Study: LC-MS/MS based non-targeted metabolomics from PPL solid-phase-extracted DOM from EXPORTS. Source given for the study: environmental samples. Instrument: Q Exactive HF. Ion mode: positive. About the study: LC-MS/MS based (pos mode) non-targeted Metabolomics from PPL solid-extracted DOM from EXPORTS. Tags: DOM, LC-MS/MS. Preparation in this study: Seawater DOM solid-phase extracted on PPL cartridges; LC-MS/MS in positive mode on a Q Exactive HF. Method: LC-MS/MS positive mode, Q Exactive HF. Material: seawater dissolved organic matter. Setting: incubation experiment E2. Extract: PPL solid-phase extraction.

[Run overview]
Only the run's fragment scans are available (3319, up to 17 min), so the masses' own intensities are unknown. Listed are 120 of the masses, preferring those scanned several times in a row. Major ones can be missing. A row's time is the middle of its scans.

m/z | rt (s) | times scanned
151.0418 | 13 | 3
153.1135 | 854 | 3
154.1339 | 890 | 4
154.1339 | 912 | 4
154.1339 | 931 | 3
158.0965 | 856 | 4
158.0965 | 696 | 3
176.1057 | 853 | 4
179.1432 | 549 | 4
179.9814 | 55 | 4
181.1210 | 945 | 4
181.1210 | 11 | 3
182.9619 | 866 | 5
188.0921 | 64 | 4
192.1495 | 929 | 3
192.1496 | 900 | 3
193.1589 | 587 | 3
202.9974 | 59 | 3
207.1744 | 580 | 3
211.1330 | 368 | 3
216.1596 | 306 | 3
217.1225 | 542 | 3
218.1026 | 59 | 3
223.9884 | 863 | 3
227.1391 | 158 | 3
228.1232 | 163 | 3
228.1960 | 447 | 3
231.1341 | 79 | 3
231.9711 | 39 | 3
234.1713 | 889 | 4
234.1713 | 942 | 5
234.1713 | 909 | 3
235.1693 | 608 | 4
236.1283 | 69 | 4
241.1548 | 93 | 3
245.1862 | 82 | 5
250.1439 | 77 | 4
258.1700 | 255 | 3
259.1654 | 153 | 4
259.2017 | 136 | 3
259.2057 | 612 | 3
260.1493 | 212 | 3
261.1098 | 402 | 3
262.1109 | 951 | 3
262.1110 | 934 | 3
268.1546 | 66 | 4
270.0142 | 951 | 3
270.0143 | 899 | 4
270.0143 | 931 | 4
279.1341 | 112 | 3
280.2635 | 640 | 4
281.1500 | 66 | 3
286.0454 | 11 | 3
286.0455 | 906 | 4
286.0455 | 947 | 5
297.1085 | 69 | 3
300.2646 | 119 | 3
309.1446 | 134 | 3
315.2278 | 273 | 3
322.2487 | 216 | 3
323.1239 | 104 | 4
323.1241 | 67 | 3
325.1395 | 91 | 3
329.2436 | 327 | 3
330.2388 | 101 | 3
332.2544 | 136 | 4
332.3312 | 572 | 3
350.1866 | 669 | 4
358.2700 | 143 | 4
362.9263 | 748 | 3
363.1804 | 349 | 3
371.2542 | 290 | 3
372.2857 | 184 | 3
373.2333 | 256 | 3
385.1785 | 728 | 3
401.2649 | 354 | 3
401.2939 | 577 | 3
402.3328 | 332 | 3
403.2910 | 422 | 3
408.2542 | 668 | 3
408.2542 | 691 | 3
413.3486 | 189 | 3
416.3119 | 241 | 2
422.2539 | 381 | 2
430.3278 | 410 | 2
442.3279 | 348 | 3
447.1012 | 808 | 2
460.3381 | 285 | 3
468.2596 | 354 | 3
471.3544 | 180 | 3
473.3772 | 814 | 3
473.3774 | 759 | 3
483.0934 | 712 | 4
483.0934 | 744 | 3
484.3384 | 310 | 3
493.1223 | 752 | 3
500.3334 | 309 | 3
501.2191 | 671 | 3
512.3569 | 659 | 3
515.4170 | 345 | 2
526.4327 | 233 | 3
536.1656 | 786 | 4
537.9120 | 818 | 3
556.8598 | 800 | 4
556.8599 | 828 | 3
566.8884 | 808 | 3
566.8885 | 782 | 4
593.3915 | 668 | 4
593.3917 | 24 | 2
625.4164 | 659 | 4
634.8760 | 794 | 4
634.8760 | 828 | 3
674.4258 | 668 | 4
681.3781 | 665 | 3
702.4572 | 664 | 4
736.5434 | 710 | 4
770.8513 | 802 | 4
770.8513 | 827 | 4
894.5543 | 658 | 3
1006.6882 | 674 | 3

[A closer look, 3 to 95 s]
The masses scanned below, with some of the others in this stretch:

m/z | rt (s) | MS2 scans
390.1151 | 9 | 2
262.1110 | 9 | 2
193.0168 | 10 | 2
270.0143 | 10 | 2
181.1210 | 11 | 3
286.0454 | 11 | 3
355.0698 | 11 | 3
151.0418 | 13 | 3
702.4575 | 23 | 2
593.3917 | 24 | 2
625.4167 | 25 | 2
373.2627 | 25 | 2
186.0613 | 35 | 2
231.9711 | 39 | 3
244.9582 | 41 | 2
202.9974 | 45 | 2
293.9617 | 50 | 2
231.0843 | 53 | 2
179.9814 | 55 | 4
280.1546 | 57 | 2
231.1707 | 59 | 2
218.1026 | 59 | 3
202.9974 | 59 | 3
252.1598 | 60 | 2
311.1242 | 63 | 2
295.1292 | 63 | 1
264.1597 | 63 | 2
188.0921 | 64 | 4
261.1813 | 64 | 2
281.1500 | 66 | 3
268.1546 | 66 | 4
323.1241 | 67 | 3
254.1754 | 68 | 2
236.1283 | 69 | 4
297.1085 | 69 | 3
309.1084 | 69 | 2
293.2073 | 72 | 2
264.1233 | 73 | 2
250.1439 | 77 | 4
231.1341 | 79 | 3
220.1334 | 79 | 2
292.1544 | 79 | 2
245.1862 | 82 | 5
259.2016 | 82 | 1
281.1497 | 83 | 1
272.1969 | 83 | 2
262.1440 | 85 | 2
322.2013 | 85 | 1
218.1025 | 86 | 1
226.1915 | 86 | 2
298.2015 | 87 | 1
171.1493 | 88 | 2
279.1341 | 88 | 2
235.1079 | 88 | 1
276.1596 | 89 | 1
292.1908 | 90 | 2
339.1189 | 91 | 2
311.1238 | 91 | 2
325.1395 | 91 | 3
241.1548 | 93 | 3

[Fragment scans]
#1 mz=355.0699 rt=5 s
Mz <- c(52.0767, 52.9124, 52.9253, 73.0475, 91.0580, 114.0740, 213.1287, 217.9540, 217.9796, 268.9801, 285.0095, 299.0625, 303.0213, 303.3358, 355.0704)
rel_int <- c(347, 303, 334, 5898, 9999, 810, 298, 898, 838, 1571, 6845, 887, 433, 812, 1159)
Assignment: Likely siloxane background ion.

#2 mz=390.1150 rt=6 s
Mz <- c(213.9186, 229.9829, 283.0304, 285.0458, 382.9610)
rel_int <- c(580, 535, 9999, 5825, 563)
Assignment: Formula: undetermined. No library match.

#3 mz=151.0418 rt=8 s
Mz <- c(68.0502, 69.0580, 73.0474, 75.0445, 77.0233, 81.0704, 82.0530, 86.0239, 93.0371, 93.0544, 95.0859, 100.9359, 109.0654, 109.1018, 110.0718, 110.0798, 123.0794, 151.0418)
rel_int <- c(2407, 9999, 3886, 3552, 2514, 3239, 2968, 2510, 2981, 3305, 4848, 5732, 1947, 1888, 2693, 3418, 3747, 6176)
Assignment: Small ions: 77.0233 C2H5O3+, 75.0445 C3H7O2+. Formula: undetermined. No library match.

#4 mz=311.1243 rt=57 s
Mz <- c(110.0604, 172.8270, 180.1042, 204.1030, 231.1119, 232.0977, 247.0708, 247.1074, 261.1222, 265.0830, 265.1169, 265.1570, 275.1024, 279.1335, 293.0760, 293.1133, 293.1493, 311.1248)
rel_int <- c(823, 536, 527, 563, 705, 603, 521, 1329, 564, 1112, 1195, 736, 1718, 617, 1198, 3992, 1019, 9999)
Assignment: Ion C14H19N2O6+, likely [M+H]+ of C14H18N2O6; structure open.

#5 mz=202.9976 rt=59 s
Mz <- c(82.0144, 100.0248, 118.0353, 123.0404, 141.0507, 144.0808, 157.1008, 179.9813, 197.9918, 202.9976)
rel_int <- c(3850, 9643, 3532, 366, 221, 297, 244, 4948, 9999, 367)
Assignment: Likely magnesium adduct ion: MgC4H7N2O4S+.

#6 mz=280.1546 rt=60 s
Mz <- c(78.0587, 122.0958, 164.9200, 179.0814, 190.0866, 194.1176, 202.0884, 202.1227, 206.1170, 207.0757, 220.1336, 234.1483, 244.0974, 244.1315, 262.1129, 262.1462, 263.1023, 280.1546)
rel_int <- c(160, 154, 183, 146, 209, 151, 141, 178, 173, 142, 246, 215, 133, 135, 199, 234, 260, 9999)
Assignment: Ion formula probably C15H22NO4+.

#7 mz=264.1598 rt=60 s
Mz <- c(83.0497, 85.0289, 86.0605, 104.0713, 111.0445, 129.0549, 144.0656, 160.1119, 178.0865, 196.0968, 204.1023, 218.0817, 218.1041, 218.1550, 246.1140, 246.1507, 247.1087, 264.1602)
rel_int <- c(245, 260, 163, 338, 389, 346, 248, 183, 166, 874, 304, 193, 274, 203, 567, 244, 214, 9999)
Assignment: Ion C15H22NO3+, likely [M+H]+ of C15H21NO3; structure open.
Peaks: m/z 83.0497 C5H7O+; m/z 85.0289 C4H5O2+; m/z 86.0605 C4H8NO+; m/z 104.0713 C4H10NO2+; m/z 111.0445 C6H7O2+; m/z 129.0549 C6H9O3+; m/z 144.0656 C6H10NO3+; m/z 160.1119 C11H14N+; m/z 178.0865 C10H12NO2+ loss of C5H10O; m/z 196.0968 C10H14NO3+ loss of C5H8; m/z 204.1023 C12H14NO2+ loss of C3H8O; m/z 218.1550 C14H20NO+ loss of CH2O2; m/z 264.1602 C15H22NO3+ (precursor)
Chance of each structure for C15H21NO3 [M+H]+: 8% 6-oxo-6-(4-propylanilino)hexanoic acid, CCCc1ccc(NC(=O)CCCCC(=O)O)cc1; 6% 6-oxo-6-(4-propan-2-ylanilino)hexanoic acid, CC(C)c1ccc(NC(=O)CCCCC(=O)O)cc1; 86% something else

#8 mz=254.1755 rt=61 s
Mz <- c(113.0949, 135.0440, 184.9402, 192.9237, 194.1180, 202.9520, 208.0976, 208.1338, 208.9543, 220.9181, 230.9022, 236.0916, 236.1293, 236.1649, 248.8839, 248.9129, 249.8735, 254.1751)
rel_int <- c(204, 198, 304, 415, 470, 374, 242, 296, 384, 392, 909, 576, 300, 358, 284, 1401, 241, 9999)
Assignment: Ion formula probably C14H24NO3+. A better scan would help confirm this.

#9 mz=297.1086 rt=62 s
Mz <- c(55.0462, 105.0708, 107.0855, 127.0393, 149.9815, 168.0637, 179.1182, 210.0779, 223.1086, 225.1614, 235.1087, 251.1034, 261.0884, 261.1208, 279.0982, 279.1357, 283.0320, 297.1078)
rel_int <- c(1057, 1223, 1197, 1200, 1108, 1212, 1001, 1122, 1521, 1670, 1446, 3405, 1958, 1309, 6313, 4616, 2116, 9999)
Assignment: Ion formula probably C13H17N2O6+. A better scan would help confirm this.
Peaks: m/z 105.0708 C8H9+; m/z 107.0855 C8H11+; m/z 127.0393 C6H7O3+; m/z 179.1182 C10H15N2O+; m/z 223.1086 C11H15N2O3+ loss of C2H2O3; m/z 235.1087 C12H15N2O3+ loss of CH2O3; m/z 251.1034 C12H15N2O4+ loss of CH2O2; m/z 261.0884 C13H13N2O4+ loss of 2 H2O; m/z 279.0982 C13H15N2O5+ loss of H2O; m/z 297.1078 C13H17N2O6+ (precursor)

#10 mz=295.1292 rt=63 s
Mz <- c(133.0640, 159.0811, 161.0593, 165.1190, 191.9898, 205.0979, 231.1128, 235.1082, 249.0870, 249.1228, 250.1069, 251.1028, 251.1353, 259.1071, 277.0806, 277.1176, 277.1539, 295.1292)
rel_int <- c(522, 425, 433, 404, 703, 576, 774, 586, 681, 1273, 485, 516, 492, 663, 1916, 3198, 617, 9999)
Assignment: The ion is C14H19N2O5+. A better scan would help confirm this.

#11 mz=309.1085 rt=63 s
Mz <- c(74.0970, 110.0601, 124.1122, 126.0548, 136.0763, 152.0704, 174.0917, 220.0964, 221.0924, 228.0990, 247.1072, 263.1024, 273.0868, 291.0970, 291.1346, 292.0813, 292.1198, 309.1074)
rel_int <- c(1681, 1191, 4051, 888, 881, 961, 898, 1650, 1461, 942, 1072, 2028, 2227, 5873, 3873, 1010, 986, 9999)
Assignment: Ion C14H17N2O6+, likely [M+H]+ of C14H16N2O6; structure open.

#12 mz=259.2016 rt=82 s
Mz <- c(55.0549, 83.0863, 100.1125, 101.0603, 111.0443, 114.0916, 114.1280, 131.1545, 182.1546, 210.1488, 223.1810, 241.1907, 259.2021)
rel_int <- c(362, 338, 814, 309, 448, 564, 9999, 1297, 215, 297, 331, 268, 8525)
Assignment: Ion C13H27N2O3+, likely [M+H]+ of C13H26N2O3; structure open. Likely class: Fatty Acyls.
Peaks: m/z 100.1125 C6H14N+; m/z 111.0443 C6H7O2+; m/z 114.0916 C6H12NO+; m/z 114.1280 C7H16N+; m/z 131.1545 C7H19N2+; m/z 259.2021 C13H27N2O3+ (precursor)
Chance of each structure for C13H26N2O3 [M+H]+: 17% CNCCCCCCNC(=O)CCCCC(=O)O (in silico); 83% something else

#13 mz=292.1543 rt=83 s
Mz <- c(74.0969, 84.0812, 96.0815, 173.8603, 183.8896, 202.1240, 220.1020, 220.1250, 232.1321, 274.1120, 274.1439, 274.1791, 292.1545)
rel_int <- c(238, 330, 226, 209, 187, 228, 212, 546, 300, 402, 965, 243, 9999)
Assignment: Ion C16H22NO4+, likely [M+H]+ of C16H21NO4; structure open.

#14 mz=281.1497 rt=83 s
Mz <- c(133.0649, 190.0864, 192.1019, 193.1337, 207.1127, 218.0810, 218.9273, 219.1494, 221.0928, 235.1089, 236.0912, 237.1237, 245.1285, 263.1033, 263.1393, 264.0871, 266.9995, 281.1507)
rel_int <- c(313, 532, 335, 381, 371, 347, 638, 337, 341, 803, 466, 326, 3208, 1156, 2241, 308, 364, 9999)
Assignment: The ion is C14H21N2O4+.
Peaks: m/z 133.0649 C9H9O+; m/z 190.0864 C11H12NO2+ loss of C3H9NO2; m/z 192.1019 C11H14NO2+ loss of C3H7NO2; m/z 193.1337 C11H17N2O+ loss of C3H4O3; m/z 207.1127 C11H15N2O2+ loss of C3H6O2; m/z 218.0810 C12H12NO3+; m/z 219.1494 C13H19N2O+ loss of CH2O3; m/z 221.0928 C11H13N2O3+ loss of C3H8O; m/z 235.1089 C12H15N2O3+ loss of C2H6O; m/z 237.1237 C12H17N2O3+ loss of C2H4O; m/z 245.1285 C14H17N2O2+ loss of 2 H2O; m/z 263.1393 C14H19N2O3+ loss of H2O; m/z 281.1507 C14H21N2O4+ (precursor)

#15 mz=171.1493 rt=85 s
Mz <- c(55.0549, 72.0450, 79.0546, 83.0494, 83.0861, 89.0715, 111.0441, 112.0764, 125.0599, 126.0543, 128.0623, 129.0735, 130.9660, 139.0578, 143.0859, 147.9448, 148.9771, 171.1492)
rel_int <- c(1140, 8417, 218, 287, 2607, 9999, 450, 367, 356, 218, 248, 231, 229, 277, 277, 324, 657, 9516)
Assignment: Ion C9H19N2O+, likely [M+H]+ of C9H18N2O; structure open.
Peaks: m/z 55.0549 C4H7+; m/z 72.0450 C3H6NO+ loss of C6H13N; m/z 83.0861 C6H11+ loss of C3H8N2O; m/z 89.0715 C3H9N2O+ loss of C6H10; m/z 171.1492 C9H19N2O+ (precursor)
Chance of each structure for C9H18N2O [M+H]+: 14% 3-Cyclohexyl-1,1-dimethylurea, CN(C)C(=O)NC1CCCCC1; 86% something else

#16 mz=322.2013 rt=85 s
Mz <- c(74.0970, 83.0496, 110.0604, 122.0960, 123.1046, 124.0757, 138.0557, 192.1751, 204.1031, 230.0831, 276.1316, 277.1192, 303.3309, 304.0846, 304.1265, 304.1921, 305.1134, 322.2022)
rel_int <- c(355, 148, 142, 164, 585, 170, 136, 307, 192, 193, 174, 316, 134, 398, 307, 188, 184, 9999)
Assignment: The ion is C18H28NO4+.
Peaks: m/z 74.0970 C4H12N+; m/z 83.0496 C5H7O+; m/z 110.0604 C6H8NO+; m/z 122.0960 C8H12N+; m/z 124.0757 C7H10NO+; m/z 138.0557 C7H8NO2+; m/z 192.1751 C13H22N+; m/z 204.1031 C12H14NO2+; m/z 304.1921 C18H26NO3+ loss of H2O; m/z 322.2022 C18H28NO4+ (precursor)

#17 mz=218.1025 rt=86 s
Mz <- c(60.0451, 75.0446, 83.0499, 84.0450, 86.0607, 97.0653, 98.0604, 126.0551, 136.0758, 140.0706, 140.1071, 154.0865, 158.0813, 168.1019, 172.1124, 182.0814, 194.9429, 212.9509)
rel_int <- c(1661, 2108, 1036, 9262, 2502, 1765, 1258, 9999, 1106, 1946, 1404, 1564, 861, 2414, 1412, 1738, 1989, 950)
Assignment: Ion C9H16NO5+, likely [M+H]+ of C9H15NO5; structure open.
Peaks: m/z 60.0451 C2H6NO+; m/z 75.0446 C3H7O2+; m/z 83.0499 C5H7O+; m/z 84.0450 C4H6NO+; m/z 86.0607 C4H8NO+; m/z 97.0653 C6H9O+; m/z 98.0604 C5H8NO+; m/z 126.0551 C6H8NO2+ loss of C3H8O3; m/z 136.0758 C8H10NO+; m/z 140.0706 C7H10NO2+ loss of C2H6O3; m/z 140.1071 C8H14NO+ loss of CH2O4; m/z 154.0865 C8H12NO2+ loss of CH2O2 + H2O; m/z 158.0813 C7H12NO3+ loss of C2H4O2; m/z 182.0814 C9H12NO3+ loss of 2 H2O

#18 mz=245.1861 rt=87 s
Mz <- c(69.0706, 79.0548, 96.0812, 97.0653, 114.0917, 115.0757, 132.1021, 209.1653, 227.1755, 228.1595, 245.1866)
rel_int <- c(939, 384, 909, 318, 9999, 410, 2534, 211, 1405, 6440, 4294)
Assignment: Likely N-(6-aminohexanoyl)-6-aminohexanoic acid, NCCCCCC(=O)NCCCCCC(=O)O (C12H24N2O3, [M+H]+). Likely class: Fatty Acyls.
Peaks: m/z 69.0706 C5H9+; m/z 96.0812 C6H10N+; m/z 114.0917 C6H12NO+ from *C(=O)CCCCCN; m/z 115.0757 C6H11O2+ from *CCCCCC(=O)O; m/z 132.1021 C6H14NO2+ from *NCCCCCC(=O)O; m/z 227.1755 C12H23N2O2+ loss of H2O; m/z 228.1595 C12H22NO3+ loss of NH3; m/z 245.1866 C12H25N2O3+ (precursor)
Chance of each structure for C12H24N2O3 [M+H]+: 74% N-(6-aminohexanoyl)-6-aminohexanoic acid, NCCCCCC(=O)NCCCCCC(=O)O; 26% something else

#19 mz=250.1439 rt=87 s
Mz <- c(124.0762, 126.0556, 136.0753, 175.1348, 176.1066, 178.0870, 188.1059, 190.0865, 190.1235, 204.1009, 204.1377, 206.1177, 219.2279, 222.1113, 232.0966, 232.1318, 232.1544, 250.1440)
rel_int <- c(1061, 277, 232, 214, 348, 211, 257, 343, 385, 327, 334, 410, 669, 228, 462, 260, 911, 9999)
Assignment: The ion is C14H20NO3+. A better scan would help confirm this.

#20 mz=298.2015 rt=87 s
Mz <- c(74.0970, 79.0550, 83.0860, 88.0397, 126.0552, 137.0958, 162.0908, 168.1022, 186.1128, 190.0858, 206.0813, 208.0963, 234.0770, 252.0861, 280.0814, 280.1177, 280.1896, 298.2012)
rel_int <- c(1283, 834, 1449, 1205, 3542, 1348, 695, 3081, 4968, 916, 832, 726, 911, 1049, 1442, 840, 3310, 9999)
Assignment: The ion is C16H28NO4+.
Peaks: m/z 74.0970 C4H12N+; m/z 79.0550 C6H7+; m/z 83.0860 C6H11+; m/z 88.0397 C3H6NO2+; m/z 126.0552 C6H8NO2+; m/z 137.0958 C9H13O+; m/z 168.1022 C9H14NO2+; m/z 186.1128 C9H16NO3+; m/z 298.2012 C16H28NO4+ (precursor)

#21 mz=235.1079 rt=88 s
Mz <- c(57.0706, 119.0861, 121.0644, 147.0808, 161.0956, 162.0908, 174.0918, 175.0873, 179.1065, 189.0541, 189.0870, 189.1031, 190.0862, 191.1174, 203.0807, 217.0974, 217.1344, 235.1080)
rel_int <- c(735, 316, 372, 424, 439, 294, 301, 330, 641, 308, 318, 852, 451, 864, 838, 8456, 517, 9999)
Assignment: The ion is C12H15N2O3+.
Peaks: m/z 57.0706 C4H9+; m/z 121.0644 C8H9O+; m/z 147.0808 C10H11O+ loss of C2H4N2O2; m/z 179.1065 C11H15O2+ loss of CN2O; m/z 189.1031 C11H13N2O+ loss of CH2O2; m/z 190.0862 C11H12NO2+ loss of CH3NO; m/z 217.0974 C12H13N2O2+ loss of H2O; m/z 235.1080 C12H15N2O3+ (precursor)

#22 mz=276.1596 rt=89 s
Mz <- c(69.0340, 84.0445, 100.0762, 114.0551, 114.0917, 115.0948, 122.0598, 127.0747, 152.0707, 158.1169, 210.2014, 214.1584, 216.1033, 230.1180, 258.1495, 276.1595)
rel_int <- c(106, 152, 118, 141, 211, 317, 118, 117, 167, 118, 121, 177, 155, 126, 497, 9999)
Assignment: The ion is C16H22NO3+.
Peaks: m/z 69.0340 C4H5O+; m/z 84.0445 C4H6NO+; m/z 100.0762 C5H10NO+; m/z 114.0551 C5H8NO2+; m/z 114.0917 C6H12NO+; m/z 122.0598 C7H8NO+; m/z 152.0707 C8H10NO2+; m/z 216.1033 C13H14NO2+ loss of C3H8O; m/z 230.1180 C14H16NO2+ loss of C2H6O; m/z 258.1495 C16H20NO2+ loss of H2O; m/z 276.1595 C16H22NO3+ (precursor)
Chance of each structure for C16H21NO3 [M+H]+: 17% Annotine, CC12CC34C5CCCN3CC=CC4(O)C1CC5OC2=O; 83% something else

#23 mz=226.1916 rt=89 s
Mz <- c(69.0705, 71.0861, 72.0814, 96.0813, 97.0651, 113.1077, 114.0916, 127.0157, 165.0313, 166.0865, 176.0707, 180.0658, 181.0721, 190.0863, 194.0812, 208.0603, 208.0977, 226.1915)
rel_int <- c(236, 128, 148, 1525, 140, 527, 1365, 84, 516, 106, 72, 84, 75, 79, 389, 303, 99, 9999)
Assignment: Ion C12H24N3O+, likely [M+H]+ of C12H23N3O; structure open. A better scan would help confirm this.
Peaks: m/z 69.0705 C5H9+; m/z 71.0861 C5H11+; m/z 72.0814 C4H10N+; m/z 96.0813 C6H10N+; m/z 97.0651 C6H9O+; m/z 113.1077 C6H13N2+; m/z 114.0916 C6H12NO+; m/z 226.1915 C12H24N3O+ (precursor)

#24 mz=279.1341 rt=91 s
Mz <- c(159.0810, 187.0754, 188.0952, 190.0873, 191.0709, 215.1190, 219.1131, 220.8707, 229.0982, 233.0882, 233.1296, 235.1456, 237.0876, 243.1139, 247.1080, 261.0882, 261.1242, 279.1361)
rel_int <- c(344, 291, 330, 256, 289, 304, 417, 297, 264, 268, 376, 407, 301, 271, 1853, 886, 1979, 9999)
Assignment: Ion formula probably C14H19N2O4+.
Peaks: m/z 159.0810 C11H11O+; m/z 187.0754 C12H11O2+ loss of C2H8N2O2; m/z 188.0952 C11H12N2O+•; m/z 190.0873 C11H12NO2+ loss of C3H7NO2; m/z 191.0709 C11H11O3+ loss of C3H8N2O; m/z 215.1190 C13H15N2O+ loss of CH2O2 + H2O; m/z 219.1131 C12H15N2O2+ loss of C2H4O2; m/z 229.0982 C13H13N2O2+; m/z 233.1296 C13H17N2O2+ loss of CH2O2; m/z 235.1456 C13H19N2O2+ loss of CO2; m/z 237.0876 C11H13N2O4+ loss of C3H6; m/z 243.1139 C14H15N2O2+ loss of 2 H2O; m/z 247.1080 C13H15N2O3+ loss of CH4O; m/z 261.1242 C14H17N2O3+ loss of H2O; m/z 279.1361 C14H19N2O4+ (precursor)

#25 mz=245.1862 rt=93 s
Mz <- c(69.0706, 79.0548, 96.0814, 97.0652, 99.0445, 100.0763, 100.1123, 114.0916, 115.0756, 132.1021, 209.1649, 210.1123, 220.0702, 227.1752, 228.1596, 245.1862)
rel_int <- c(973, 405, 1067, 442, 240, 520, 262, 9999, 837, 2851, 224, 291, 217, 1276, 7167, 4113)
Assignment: Likely N-(6-aminohexanoyl)-6-aminohexanoic acid, NCCCCCC(=O)NCCCCCC(=O)O (C12H24N2O3, [M+H]+). Likely class: Fatty Acyls.
Peaks: m/z 69.0706 C5H9+; m/z 79.0548 C6H7+; m/z 96.0814 C6H10N+; m/z 97.0652 C6H9O+; m/z 100.0763 C5H10NO+; m/z 114.0916 C6H12NO+ from *C(=O)CCCCCN; m/z 115.0756 C6H11O2+ from *CCCCCC(=O)O; m/z 132.1021 C6H14NO2+ from *NCCCCCC(=O)O; m/z 227.1752 C12H23N2O2+ loss of H2O; m/z 228.1596 C12H22NO3+ loss of NH3; m/z 245.1862 C12H25N2O3+ (precursor)
Chance of each structure for C12H24N2O3 [M+H]+: 73% N-(6-aminohexanoyl)-6-aminohexanoic acid, NCCCCCC(=O)NCCCCCC(=O)O; 27% something else

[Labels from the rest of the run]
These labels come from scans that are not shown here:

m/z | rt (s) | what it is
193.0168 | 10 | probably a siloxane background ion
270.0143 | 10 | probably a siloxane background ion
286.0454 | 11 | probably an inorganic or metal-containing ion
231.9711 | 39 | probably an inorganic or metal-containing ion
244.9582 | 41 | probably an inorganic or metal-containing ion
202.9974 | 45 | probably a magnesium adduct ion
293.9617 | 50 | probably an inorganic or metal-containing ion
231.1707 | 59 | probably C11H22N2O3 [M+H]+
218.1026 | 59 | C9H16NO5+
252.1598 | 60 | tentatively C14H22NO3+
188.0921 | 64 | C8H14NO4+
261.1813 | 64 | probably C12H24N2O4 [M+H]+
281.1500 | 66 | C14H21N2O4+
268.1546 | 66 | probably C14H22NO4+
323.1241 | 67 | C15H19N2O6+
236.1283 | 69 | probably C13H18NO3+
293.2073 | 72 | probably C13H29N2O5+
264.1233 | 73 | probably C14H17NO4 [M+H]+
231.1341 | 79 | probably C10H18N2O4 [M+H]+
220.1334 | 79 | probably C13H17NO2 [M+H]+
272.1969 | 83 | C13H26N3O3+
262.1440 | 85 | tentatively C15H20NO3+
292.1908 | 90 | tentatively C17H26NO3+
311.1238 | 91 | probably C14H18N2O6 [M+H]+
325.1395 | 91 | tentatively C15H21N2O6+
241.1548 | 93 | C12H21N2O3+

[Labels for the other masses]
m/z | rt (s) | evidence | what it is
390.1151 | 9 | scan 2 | unknown
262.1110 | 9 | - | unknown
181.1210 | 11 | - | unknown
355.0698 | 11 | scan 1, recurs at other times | probably a siloxane background ion (perhaps background, or a peak's tail)
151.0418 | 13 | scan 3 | unknown
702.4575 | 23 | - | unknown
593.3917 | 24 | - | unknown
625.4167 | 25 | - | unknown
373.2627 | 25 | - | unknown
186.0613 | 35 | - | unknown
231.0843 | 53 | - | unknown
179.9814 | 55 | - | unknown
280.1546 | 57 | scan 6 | tentatively C15H22NO4+
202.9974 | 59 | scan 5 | probably a magnesium adduct ion
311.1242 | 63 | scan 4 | probably C14H18N2O6 [M+H]+
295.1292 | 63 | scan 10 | probably C14H19N2O5+
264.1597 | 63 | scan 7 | probably C15H21NO3 [M+H]+
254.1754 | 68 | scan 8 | tentatively C14H24NO3+
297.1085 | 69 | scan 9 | tentatively C13H17N2O6+
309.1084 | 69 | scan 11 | probably C14H16N2O6 [M+H]+
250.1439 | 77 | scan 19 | probably C14H20NO3+
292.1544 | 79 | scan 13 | probably C16H21NO4 [M+H]+
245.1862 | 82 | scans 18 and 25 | likely N-(6-aminohexanoyl)-6-aminohexanoic acid, C12H24N2O3 [M+H]+, usually a lab contaminant
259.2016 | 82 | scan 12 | probably C13H26N2O3 [M+H]+
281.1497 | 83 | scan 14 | C14H21N2O4+
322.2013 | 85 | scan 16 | C18H28NO4+
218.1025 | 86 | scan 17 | probably C9H15NO5 [M+H]+
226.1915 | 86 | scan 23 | probably C12H23N3O [M+H]+
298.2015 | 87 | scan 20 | C16H28NO4+
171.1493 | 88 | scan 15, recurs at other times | probably C9H18N2O [M+H]+ (perhaps background, or a peak's tail)
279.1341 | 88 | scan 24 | tentatively C14H19N2O4+
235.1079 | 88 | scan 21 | C12H15N2O3+
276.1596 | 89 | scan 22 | C16H22NO3+
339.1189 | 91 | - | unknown